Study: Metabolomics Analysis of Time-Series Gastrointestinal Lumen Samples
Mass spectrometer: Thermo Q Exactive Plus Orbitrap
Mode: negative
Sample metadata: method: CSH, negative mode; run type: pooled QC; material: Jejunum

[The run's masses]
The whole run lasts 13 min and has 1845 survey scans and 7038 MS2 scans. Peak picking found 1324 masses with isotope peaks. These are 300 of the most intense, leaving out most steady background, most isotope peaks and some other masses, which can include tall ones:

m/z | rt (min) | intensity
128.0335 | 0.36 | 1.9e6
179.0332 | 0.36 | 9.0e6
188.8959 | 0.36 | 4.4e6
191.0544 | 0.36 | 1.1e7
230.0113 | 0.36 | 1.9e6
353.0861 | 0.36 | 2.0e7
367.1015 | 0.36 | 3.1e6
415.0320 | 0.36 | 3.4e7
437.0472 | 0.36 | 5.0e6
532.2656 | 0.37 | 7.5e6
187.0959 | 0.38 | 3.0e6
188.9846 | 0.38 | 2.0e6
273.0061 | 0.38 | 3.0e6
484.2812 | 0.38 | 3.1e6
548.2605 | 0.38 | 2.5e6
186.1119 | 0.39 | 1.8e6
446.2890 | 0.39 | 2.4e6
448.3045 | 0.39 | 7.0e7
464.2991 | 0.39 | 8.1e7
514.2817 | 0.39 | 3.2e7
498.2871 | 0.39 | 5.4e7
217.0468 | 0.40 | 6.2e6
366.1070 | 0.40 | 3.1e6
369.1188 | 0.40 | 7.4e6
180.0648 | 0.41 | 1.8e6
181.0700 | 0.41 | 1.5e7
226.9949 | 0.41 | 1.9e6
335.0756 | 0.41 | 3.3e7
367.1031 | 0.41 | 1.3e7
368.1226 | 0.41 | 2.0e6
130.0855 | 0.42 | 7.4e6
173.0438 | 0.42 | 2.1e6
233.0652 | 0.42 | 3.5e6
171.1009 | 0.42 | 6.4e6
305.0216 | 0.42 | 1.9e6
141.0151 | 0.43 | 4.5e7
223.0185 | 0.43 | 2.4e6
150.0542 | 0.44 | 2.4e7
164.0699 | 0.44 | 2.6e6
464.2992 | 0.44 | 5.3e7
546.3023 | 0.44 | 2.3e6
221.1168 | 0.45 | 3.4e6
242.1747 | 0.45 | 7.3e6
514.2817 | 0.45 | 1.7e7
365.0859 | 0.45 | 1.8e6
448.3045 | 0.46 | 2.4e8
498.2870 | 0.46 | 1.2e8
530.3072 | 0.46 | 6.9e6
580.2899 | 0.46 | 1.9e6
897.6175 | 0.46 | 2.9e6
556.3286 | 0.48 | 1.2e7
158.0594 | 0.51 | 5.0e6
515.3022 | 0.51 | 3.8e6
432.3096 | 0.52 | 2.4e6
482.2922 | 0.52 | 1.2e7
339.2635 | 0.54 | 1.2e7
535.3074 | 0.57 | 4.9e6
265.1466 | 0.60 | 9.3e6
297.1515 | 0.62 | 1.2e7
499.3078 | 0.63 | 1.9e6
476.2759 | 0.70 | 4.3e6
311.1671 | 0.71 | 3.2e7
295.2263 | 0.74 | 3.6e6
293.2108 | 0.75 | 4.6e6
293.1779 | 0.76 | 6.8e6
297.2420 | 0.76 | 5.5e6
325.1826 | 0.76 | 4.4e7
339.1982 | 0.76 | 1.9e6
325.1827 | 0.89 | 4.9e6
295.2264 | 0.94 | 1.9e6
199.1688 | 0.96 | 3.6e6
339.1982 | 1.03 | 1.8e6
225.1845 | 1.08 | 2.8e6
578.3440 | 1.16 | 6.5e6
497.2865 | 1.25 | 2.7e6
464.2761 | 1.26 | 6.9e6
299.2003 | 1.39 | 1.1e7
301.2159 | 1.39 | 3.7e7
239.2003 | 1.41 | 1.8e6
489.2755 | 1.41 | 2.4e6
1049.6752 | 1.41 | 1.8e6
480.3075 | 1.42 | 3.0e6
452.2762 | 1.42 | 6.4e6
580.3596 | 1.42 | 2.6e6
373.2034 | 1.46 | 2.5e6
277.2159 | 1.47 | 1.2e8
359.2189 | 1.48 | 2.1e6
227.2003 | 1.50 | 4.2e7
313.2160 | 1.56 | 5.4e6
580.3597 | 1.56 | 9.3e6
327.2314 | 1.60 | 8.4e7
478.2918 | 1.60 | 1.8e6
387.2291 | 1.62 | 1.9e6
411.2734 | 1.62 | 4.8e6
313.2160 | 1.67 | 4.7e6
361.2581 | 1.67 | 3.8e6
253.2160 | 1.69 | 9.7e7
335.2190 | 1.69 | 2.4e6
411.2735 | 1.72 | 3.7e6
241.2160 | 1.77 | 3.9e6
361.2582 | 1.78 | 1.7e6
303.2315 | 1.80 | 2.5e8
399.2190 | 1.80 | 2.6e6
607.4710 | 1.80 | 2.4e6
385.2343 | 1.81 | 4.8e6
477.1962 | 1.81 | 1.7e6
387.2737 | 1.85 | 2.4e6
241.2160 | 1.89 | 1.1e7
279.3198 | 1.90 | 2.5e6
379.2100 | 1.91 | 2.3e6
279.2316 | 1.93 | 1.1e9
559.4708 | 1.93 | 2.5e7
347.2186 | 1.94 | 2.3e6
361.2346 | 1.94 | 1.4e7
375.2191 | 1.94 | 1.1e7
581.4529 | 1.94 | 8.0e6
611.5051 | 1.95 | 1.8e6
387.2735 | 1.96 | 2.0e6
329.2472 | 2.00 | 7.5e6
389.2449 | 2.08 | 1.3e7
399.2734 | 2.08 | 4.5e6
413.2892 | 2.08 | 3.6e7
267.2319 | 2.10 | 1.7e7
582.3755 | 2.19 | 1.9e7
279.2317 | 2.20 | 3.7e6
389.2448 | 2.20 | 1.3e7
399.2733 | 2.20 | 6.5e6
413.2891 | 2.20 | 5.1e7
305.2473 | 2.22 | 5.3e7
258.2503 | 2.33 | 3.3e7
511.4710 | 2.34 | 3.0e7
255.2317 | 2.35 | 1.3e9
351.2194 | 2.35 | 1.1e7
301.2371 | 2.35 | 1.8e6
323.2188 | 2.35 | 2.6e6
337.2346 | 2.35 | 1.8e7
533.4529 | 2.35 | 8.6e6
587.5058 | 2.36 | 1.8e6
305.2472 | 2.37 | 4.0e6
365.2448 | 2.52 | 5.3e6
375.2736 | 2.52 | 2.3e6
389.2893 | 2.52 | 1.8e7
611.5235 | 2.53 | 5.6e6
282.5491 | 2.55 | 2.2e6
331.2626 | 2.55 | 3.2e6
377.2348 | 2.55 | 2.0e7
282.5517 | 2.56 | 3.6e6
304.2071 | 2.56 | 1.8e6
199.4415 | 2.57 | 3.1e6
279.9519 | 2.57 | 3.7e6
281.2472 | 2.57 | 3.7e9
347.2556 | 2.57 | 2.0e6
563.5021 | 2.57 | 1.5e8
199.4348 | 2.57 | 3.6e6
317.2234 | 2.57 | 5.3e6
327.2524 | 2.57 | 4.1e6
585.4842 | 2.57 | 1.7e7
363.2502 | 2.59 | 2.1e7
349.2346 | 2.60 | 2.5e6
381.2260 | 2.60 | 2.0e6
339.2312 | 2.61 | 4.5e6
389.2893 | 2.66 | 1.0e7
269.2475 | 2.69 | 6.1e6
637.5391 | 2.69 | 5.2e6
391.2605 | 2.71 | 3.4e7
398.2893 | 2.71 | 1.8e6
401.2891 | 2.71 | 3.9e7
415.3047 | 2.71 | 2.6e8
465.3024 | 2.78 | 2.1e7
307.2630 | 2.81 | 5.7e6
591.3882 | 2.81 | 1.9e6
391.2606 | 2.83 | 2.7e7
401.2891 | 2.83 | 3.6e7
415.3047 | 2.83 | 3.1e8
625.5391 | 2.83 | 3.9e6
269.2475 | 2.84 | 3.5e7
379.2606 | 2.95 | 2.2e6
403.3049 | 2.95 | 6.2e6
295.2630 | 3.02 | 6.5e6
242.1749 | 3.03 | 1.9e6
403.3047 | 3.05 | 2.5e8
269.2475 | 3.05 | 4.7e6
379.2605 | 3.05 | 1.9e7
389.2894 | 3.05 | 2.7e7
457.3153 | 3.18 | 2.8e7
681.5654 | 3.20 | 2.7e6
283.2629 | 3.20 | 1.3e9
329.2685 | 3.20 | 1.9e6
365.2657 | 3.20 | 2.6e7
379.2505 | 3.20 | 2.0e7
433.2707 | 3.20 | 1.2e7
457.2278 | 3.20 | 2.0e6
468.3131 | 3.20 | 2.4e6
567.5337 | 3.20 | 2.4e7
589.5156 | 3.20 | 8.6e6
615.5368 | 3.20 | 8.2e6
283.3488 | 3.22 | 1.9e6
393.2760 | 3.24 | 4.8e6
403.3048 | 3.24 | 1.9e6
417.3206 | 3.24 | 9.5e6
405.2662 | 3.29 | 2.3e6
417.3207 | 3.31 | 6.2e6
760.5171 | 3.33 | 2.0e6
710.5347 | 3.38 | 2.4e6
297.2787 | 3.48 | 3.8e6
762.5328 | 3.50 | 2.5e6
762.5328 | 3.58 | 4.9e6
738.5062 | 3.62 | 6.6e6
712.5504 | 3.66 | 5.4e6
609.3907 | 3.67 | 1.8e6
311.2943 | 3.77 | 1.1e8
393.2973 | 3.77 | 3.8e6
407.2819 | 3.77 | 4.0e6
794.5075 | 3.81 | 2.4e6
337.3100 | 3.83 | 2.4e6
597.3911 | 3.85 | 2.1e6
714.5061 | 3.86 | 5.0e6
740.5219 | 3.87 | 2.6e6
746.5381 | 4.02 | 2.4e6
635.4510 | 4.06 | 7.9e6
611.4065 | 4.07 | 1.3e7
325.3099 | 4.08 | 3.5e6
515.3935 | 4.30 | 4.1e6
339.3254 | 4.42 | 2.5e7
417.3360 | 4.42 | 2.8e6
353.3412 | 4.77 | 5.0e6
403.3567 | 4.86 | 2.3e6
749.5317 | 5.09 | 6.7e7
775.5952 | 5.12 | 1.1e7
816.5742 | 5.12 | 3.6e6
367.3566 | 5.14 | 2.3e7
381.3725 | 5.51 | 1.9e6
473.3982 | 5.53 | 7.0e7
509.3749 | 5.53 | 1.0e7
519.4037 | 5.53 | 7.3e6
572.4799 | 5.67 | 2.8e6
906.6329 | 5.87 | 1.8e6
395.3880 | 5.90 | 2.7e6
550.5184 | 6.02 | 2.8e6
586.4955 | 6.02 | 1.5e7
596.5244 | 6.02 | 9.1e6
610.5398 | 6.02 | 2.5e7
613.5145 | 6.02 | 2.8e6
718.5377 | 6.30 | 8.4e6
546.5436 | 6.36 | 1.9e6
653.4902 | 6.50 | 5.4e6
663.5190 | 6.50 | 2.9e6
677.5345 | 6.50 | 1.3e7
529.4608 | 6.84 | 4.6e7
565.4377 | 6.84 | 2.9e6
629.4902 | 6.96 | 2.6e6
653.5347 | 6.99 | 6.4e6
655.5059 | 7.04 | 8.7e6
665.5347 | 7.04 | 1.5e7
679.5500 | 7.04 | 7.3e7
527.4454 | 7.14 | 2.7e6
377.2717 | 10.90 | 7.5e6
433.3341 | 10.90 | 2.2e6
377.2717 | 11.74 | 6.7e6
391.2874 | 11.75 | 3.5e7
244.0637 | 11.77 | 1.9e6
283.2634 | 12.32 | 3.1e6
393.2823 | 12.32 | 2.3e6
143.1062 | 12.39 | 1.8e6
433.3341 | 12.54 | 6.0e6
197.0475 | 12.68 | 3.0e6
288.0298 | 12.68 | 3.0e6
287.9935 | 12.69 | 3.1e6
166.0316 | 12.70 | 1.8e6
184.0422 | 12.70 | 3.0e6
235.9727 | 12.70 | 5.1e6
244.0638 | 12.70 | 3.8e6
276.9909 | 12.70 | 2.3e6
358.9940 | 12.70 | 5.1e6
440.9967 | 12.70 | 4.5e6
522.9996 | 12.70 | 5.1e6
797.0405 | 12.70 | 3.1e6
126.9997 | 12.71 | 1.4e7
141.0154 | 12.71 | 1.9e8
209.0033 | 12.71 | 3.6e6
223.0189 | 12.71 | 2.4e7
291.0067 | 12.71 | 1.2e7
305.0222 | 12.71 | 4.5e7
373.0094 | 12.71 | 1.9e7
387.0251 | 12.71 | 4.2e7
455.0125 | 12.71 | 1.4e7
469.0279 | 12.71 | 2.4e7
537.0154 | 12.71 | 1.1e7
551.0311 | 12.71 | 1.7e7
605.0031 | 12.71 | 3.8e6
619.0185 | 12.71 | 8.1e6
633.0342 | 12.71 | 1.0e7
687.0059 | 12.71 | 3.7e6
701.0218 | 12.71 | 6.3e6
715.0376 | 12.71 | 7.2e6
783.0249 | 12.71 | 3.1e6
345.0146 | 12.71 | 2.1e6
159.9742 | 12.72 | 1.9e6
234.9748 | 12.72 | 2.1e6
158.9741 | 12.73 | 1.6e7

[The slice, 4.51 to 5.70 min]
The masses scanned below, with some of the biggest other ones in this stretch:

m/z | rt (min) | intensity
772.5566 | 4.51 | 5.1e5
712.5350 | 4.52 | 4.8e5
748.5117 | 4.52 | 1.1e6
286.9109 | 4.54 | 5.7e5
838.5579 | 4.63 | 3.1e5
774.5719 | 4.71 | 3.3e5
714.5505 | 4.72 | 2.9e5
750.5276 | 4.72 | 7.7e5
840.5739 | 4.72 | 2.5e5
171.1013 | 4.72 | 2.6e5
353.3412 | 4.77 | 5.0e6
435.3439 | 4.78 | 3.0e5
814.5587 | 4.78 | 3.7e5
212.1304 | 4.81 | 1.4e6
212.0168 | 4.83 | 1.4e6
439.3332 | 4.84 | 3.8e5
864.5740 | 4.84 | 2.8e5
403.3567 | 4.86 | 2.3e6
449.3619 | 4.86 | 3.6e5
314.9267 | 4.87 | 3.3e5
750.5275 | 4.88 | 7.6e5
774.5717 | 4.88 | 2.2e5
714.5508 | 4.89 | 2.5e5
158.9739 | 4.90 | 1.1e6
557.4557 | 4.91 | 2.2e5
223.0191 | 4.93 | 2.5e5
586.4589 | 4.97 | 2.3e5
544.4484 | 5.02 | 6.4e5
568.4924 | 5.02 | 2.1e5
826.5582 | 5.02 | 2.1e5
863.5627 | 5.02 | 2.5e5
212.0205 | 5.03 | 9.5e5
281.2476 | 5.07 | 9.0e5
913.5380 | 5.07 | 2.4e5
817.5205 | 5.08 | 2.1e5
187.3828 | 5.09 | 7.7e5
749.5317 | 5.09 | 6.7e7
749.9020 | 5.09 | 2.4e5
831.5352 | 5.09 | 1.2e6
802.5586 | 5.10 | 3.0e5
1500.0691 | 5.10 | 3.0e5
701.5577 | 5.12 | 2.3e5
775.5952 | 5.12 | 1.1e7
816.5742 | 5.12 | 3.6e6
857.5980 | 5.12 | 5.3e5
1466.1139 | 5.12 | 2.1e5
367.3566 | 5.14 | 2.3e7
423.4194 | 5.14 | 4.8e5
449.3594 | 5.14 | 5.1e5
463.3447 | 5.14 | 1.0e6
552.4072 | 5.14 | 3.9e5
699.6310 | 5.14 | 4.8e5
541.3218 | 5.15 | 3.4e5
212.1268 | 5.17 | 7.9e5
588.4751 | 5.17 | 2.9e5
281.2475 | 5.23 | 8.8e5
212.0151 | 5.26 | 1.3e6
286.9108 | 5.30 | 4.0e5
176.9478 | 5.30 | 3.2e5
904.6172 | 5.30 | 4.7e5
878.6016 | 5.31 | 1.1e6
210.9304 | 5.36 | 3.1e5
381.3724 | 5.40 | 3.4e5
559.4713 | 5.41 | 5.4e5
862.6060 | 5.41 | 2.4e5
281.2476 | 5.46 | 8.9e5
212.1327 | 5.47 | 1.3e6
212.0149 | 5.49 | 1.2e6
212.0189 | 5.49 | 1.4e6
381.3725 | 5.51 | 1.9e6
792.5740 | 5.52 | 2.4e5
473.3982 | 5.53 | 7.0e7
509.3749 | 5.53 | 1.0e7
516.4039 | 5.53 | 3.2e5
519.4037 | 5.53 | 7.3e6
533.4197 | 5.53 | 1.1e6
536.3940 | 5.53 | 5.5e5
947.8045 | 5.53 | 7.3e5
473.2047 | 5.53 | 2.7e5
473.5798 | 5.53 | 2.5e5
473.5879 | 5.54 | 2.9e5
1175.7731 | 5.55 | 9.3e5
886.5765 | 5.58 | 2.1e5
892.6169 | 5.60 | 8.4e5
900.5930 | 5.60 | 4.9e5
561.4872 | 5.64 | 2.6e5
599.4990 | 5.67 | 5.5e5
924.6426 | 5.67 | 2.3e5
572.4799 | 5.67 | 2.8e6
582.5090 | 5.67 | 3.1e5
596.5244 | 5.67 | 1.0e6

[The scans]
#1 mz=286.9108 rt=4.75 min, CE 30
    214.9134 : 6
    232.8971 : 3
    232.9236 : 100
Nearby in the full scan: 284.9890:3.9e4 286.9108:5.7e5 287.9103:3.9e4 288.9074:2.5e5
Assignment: Reads as inorganic or metal-containing ion. A better scan would help confirm this. Estimated probability 0.78.

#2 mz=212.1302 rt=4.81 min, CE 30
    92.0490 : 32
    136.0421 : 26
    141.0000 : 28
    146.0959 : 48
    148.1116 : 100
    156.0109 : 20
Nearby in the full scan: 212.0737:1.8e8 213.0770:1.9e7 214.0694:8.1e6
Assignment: Unknown. The spectrum may be mixed.

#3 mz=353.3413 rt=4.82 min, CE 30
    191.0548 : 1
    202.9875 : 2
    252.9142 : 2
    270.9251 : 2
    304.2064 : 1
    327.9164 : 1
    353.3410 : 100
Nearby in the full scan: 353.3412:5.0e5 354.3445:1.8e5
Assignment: Tentative composition C23H45O2-. A better scan would help confirm this.

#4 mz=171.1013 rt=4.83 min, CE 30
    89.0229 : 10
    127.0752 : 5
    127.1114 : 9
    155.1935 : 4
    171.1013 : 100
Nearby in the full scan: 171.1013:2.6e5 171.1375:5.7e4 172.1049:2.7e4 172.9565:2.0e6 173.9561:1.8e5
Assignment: Tentative composition C9H15O3-.

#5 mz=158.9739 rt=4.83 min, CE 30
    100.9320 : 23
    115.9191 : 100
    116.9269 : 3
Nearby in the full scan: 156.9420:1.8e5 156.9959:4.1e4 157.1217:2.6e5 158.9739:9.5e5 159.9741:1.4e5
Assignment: Reads as inorganic or metal-containing ion. Estimated probability 0.80.

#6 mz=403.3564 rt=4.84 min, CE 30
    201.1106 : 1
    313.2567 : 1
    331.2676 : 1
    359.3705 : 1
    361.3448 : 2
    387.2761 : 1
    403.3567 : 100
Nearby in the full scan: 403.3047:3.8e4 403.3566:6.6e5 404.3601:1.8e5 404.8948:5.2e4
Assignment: Tentatively 5-henicosylbenzene-1,3-diol, CCCCCCCCCCCCCCCCCCCCCc1cc(O)cc(O)c1 or a related isomer (C27H48O2, [M-H]-).

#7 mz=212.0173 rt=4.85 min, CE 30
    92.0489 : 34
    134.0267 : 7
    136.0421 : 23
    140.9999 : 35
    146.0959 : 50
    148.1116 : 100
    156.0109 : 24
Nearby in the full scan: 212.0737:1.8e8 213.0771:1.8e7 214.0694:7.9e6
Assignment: Unknown. The spectrum may be mixed.

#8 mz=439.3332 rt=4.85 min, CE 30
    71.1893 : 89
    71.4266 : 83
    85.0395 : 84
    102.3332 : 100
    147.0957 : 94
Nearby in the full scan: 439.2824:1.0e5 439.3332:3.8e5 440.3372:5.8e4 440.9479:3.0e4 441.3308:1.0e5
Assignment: Comes out with scan 6, and together they fit one molecule, C27H48O2, as [M-H]- there and [M+Cl]- here. That would make the ion C27H48ClO2-.

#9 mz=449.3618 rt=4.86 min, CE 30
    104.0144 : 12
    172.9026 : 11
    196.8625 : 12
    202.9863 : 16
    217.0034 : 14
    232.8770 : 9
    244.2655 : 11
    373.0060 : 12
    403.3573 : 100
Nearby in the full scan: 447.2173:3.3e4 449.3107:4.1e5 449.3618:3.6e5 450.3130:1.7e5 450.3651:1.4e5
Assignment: Tentative composition C28H49O4-. A better scan would help confirm this. Estimated probability 0.86. The spectrum may be mixed.
Fragment ions:
  403.3573 = C27H47O2- (CH2O2 lost)

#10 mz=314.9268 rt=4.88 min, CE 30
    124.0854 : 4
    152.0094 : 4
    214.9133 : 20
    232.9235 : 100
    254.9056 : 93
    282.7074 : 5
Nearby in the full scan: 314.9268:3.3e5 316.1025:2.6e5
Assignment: Reads as inorganic or metal-containing ion. Estimated probability 0.80.

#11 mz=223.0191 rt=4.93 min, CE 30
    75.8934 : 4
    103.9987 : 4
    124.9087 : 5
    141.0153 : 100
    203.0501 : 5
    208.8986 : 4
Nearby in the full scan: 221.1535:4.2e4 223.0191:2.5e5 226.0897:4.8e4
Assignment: Ranked ion formulas (unconfirmed): C5H7N2O8-, score 0.15.

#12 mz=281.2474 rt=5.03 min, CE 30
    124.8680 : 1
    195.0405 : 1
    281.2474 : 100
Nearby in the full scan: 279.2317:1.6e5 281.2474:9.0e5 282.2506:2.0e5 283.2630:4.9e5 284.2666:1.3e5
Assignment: Tentative composition C18H33O2-. A better scan would help confirm this.

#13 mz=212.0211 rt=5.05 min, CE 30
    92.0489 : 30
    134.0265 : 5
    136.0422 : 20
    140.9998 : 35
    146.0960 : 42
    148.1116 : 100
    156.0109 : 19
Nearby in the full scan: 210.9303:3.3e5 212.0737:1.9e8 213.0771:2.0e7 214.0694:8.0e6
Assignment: Not annotated. The spectrum may be mixed.

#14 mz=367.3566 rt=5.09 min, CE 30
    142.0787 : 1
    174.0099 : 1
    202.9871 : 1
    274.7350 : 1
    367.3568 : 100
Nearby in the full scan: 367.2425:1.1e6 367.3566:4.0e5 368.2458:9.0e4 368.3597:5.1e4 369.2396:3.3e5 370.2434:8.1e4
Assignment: Tentative composition C24H47O2-. The spectrum may be mixed.

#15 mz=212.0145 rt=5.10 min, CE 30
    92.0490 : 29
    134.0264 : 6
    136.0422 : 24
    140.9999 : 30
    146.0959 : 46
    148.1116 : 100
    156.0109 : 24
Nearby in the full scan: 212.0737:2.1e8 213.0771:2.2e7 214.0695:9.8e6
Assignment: No confident match or formula. The spectrum may be mixed.

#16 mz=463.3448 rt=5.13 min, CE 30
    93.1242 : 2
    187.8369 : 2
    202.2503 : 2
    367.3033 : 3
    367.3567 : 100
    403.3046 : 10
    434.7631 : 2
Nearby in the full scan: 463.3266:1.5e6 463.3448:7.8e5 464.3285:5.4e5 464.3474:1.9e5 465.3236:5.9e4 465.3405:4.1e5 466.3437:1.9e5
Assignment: Ranked ion formulas (unconfirmed): C26H47N4OS-, score 0.26. The spectrum may be mixed.

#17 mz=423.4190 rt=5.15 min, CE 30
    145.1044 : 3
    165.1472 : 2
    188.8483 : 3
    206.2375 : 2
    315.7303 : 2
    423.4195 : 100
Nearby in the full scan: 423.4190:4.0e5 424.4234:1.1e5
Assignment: Tentative composition C28H55O2-.

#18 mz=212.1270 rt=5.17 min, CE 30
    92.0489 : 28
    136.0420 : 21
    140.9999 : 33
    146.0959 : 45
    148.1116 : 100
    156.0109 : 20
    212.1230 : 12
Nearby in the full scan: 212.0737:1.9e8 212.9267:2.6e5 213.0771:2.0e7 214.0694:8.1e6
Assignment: Losses from the precursor: CH2O2 + H2O to 148.1116. The spectrum may be mixed.

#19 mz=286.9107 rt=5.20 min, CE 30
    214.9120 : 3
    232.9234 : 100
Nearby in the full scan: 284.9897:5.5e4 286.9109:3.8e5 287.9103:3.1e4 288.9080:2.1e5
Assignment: Reads as inorganic or metal-containing ion. A better scan would help confirm this. Estimated probability 0.78.

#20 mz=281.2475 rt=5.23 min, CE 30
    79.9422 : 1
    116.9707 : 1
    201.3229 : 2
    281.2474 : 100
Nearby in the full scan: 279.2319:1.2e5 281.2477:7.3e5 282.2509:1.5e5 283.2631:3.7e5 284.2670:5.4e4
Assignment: Tentative composition C18H33O2-. A better scan would help confirm this.

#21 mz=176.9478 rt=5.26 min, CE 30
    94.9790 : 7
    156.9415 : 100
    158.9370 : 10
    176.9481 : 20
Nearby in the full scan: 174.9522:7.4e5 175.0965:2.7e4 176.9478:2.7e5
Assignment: Losses from the precursor: H2O to 158.9370, HF to 156.9415.

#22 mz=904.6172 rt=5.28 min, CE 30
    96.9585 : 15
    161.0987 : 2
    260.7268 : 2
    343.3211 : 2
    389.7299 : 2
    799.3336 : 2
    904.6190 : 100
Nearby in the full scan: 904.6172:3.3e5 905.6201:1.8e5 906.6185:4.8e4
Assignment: Tentative composition C48H90NO12S-.

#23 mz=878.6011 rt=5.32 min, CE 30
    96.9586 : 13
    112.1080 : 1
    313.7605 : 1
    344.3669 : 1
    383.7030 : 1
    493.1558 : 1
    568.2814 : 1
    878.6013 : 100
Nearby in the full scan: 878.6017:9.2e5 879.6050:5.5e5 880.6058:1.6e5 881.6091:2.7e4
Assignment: C46H88NO12S-; most likely C46H89NO12S as [M-H]-. No structure assigned. Estimated probability 0.76.
Fragment ions:
  878.6013 = precursor
  96.9586 = HO4S-

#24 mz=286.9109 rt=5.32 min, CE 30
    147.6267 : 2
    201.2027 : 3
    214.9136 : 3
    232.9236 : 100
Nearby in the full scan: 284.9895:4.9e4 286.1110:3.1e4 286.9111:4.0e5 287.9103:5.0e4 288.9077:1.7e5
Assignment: Reads as inorganic or metal-containing ion. A better scan would help confirm this. Estimated probability 0.78.

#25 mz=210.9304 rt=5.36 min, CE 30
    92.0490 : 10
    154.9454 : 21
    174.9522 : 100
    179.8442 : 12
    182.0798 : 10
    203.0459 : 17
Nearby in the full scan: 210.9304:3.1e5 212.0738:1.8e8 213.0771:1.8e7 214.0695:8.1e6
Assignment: Reads as inorganic or metal-containing ion. Estimated probability 0.80.

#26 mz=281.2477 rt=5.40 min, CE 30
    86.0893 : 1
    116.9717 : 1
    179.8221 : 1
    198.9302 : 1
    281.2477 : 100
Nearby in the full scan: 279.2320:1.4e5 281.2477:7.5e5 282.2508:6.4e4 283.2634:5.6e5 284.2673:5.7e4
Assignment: The ion is C18H33O2-.

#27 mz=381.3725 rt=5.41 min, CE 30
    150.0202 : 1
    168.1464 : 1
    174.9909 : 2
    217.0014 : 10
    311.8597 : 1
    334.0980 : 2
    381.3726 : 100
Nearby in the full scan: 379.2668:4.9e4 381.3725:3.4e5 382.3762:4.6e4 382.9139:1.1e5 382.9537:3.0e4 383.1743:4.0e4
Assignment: Tentative composition C25H49O2-.

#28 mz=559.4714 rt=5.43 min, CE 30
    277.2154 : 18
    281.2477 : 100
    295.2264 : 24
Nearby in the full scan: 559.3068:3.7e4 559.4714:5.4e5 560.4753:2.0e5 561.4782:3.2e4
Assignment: C36H63O4-; most likely C36H64O4 as [M-H]-. No structure assigned. Estimated probability 0.99.
Structure candidates for C36H64O4 [M-H]-, most likely first:
  FAHFA 18:1/18:2, CCCCCC=CCC=CC(CCCCCCC(=O)O)OC(=O)CCCCCCCC=CCCCCCCCC: 0.12
  CCCCCCCCC=CCCCCCCCC(=O)OC(C=CC=CCCCCCCCC(=O)O)CCCCC (in silico): 0.07
  12-octadeca-2,4-dienoyloxyoctadec-9-enoic acid, CCCCCCCCCCCCCC=CC=CC(=O)OC(CC=CCCCCCCCC(=O)O)CCCCCC: 0.06
  none of these: 0.75
Fragment ions:
  295.2264 = C18H31O3-
  281.2477 = C18H33O2-
  277.2154 = C18H29O2-

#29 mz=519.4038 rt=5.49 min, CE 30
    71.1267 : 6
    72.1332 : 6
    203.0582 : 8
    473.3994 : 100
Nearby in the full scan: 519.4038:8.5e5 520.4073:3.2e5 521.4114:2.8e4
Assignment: The ion is C32H55O5-. A better scan would help confirm this. Estimated probability 0.96.
Fragment ions:
  473.3994 = C31H53O3- (CH2O2 lost)

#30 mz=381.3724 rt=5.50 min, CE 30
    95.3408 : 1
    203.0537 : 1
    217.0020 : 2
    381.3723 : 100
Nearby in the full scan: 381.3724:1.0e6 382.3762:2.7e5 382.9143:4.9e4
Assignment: Tentative composition C25H49O2-. A better scan would help confirm this.

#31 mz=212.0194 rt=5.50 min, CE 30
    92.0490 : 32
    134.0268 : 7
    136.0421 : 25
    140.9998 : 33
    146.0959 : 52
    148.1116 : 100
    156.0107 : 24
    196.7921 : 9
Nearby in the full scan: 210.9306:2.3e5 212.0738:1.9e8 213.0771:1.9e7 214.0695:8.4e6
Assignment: No confident match or formula. The spectrum may be mixed.

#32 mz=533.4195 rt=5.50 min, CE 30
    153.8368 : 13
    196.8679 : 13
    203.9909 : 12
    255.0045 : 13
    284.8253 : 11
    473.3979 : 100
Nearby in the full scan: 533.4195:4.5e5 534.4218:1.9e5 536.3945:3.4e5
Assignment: Appears at about the same time as scan 29, and together they fit one molecule, C31H54O3, as [M+HCOO]- there and [M+CH3COO]- here. The ion is then C33H57O5-.
Fragment ions:
  473.3979 = C31H53O3- (C2H4O2 lost)

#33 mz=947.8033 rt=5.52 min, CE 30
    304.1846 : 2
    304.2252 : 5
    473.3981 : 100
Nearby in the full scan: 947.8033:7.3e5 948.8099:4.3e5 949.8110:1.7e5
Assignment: Elutes with scan 29, and the two masses fit one molecule, C31H54O3, as [M+HCOO]- there and [2M-H]- here. That would make the ion C62H107O6-.
Fragment ions:
  473.3981 = C31H53O3-

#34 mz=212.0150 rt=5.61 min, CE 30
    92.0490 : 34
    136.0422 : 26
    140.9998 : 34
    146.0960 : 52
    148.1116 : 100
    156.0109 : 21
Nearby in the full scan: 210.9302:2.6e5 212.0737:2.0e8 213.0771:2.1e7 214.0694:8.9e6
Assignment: Unassigned. The spectrum may be mixed.

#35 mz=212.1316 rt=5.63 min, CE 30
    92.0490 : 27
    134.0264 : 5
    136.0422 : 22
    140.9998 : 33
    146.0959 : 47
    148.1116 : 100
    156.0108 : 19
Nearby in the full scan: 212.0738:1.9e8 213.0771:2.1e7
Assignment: Unknown. The spectrum may be mixed.

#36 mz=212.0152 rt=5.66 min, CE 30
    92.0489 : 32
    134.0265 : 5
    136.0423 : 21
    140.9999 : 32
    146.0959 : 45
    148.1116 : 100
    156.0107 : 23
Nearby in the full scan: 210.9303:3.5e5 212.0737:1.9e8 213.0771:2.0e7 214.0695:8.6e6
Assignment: No confident match or formula. The spectrum may be mixed.

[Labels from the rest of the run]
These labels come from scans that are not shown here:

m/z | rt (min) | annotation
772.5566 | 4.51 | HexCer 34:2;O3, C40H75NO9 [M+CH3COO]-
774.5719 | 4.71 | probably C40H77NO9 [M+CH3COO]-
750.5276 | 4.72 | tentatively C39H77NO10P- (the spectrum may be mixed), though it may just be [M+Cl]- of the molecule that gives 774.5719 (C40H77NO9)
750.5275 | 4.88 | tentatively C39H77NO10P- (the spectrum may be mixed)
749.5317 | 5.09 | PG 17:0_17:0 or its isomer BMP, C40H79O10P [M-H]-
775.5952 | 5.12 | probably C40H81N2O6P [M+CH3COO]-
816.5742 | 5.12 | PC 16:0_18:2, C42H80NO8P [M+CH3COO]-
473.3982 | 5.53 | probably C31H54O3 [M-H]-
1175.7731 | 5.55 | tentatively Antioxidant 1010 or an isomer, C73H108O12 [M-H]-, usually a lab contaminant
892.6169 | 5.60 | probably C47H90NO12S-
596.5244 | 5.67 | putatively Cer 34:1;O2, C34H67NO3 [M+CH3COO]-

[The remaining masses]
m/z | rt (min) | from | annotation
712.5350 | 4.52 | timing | probably [M-H]- of the molecule that gives 772.5566 (HexCer 34:2;O3)
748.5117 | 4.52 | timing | probably [M+Cl]- of the molecule that gives 772.5566 (HexCer 34:2;O3)
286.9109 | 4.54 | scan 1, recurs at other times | probably an inorganic or metal-containing ion (perhaps background, or a peak's tail)
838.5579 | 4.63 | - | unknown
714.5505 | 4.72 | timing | probably [M-H]- of the molecule that gives 774.5719 (C40H77NO9)
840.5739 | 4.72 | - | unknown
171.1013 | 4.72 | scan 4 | tentatively C9H15O3-
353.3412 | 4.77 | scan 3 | tentatively C23H45O2-
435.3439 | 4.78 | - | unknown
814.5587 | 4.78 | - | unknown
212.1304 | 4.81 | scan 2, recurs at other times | unknown (perhaps background, or a peak's tail)
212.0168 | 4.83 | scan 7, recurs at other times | unknown (perhaps background, or a peak's tail)
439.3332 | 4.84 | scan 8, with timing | probably [M+Cl]- of the molecule that gives 403.3567 (tentatively 5-henicosylbenzene-1,3-diol or an isomer)
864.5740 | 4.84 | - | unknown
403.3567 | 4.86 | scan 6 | tentatively 5-henicosylbenzene-1,3-diol or an isomer, C27H48O2 [M-H]-
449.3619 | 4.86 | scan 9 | tentatively C28H49O4- (the spectrum may be mixed)
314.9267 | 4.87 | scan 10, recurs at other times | probably an inorganic or metal-containing ion (perhaps background, or a peak's tail)
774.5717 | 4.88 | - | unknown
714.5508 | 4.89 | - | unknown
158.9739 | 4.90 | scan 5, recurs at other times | probably an inorganic or metal-containing ion (perhaps background, or a peak's tail)
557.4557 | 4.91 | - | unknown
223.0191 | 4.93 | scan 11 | unknown
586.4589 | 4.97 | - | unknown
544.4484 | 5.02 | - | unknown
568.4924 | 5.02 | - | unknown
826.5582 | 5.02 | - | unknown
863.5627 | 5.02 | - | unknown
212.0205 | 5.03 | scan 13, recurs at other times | unknown (perhaps background, or a peak's tail)
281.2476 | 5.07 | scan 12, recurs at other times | tentatively C18H33O2- (perhaps background, or a peak's tail)
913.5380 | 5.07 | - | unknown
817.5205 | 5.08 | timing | probably [M-H+HCOONa]- of the molecule that gives 749.5317 (PG 17:0_17:0 or its isomer BMP)
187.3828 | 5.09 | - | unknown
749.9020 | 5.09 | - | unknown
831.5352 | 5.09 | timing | probably [M-H+CH3COONa]- of the molecule that gives 749.5317 (PG 17:0_17:0 or its isomer BMP)
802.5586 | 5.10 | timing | probably [M+HCOO]- of the molecule that gives 816.5742 (PC 16:0_18:2)
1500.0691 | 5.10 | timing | probably [2M-H]- of the molecule that gives 749.5317 (PG 17:0_17:0 or its isomer BMP)
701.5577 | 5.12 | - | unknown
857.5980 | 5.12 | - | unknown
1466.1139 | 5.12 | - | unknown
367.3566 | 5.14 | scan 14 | tentatively C24H47O2- (the spectrum may be mixed)
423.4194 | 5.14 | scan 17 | tentatively C28H55O2-
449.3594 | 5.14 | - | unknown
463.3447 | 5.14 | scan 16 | unknown
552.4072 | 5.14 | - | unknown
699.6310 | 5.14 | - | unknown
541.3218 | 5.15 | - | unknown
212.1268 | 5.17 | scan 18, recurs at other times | unknown (perhaps background, or a peak's tail)
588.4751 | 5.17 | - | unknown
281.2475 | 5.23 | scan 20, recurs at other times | tentatively C18H33O2- (perhaps background, or a peak's tail)
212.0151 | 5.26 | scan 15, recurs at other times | unknown (perhaps background, or a peak's tail)
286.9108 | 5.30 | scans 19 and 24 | probably an inorganic or metal-containing ion
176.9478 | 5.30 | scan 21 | unknown
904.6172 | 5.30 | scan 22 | tentatively C48H90NO12S-
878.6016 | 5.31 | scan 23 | probably C46H89NO12S [M-H]-
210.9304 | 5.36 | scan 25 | probably an inorganic or metal-containing ion
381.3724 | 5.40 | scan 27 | tentatively C25H49O2-
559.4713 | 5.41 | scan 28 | probably C36H64O4 [M-H]-
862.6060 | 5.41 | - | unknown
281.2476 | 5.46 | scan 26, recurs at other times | probably C18H33O2- (perhaps background, or a peak's tail)
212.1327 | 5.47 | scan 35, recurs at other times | unknown (perhaps background, or a peak's tail)
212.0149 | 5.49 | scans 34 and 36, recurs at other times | unknown (perhaps background, or a peak's tail)
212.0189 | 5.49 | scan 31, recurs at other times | unknown (perhaps background, or a peak's tail)
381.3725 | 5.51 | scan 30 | tentatively C25H49O2-
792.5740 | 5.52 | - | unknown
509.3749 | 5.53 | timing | probably [M+Cl]- of the molecule that gives 473.3982 (C31H54O3)
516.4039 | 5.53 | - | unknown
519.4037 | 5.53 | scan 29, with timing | probably [M+HCOO]- of the molecule that gives 473.3982 (C31H54O3)
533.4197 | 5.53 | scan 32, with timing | probably [M+CH3COO]- of the molecule that gives 473.3982 (C31H54O3)
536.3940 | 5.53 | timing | probably [M+NO3]- of the molecule that gives 473.3982 (C31H54O3)
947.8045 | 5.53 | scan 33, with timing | probably [2M-H]- of the molecule that gives 473.3982 (C31H54O3)
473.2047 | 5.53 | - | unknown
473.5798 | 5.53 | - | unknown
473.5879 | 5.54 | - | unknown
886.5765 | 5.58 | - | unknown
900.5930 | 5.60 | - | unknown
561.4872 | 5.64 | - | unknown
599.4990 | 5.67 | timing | probably [M+NO3]- of the molecule that gives 596.5244 (putatively Cer 34:1;O2)
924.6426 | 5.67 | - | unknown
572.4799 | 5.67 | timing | probably [M+Cl]- of the molecule that gives 596.5244 (putatively Cer 34:1;O2)
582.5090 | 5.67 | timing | probably [M+HCOO]- of the molecule that gives 596.5244 (putatively Cer 34:1;O2)

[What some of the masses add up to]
- At 4.51 min, 3 masses probably come from one molecule, HexCer 34:2;O3 (C40H75NO9): 772.5566 [M+CH3COO]-, 712.5350 [M-H]- and 748.5117 [M+Cl]-.
- At 4.71 min, 2 masses probably come from one molecule, C40H77NO9: 774.5719 [M+CH3COO]- and 714.5505 [M-H]-.
- At 4.86 min, 2 masses probably come from one molecule, tentatively 5-henicosylbenzene-1,3-diol or an isomer (C27H48O2): 403.3567 [M-H]- and 439.3332 [M+Cl]-.
- At 5.09 min, 4 masses probably come from one molecule, PG 17:0_17:0 or its isomer BMP (C40H79O10P): 749.5317 [M-H]-, 817.5205 [M-H+HCOONa]-, 831.5352 [M-H+CH3COONa]- and 1500.0691 [2M-H]-.
- At 5.12 min, 2 masses probably come from one molecule, PC 16:0_18:2 (C42H80NO8P): 816.5742 [M+CH3COO]- and 802.5586 [M+HCOO]-.
- At 5.53 min, 6 masses probably come from one molecule, C31H54O3: 473.3982 [M-H]-, 519.4037 [M+HCOO]-, 533.4197 [M+CH3COO]-, 509.3749 [M+Cl]-, 536.3940 [M+NO3]- and 947.8045 [2M-H]-.
- At 5.67 min, 4 masses probably come from one molecule, putatively Cer 34:1;O2 (C34H67NO3): 596.5244 [M+CH3COO]-, 582.5090 [M+HCOO]-, 572.4799 [M+Cl]- and 599.4990 [M+NO3]-.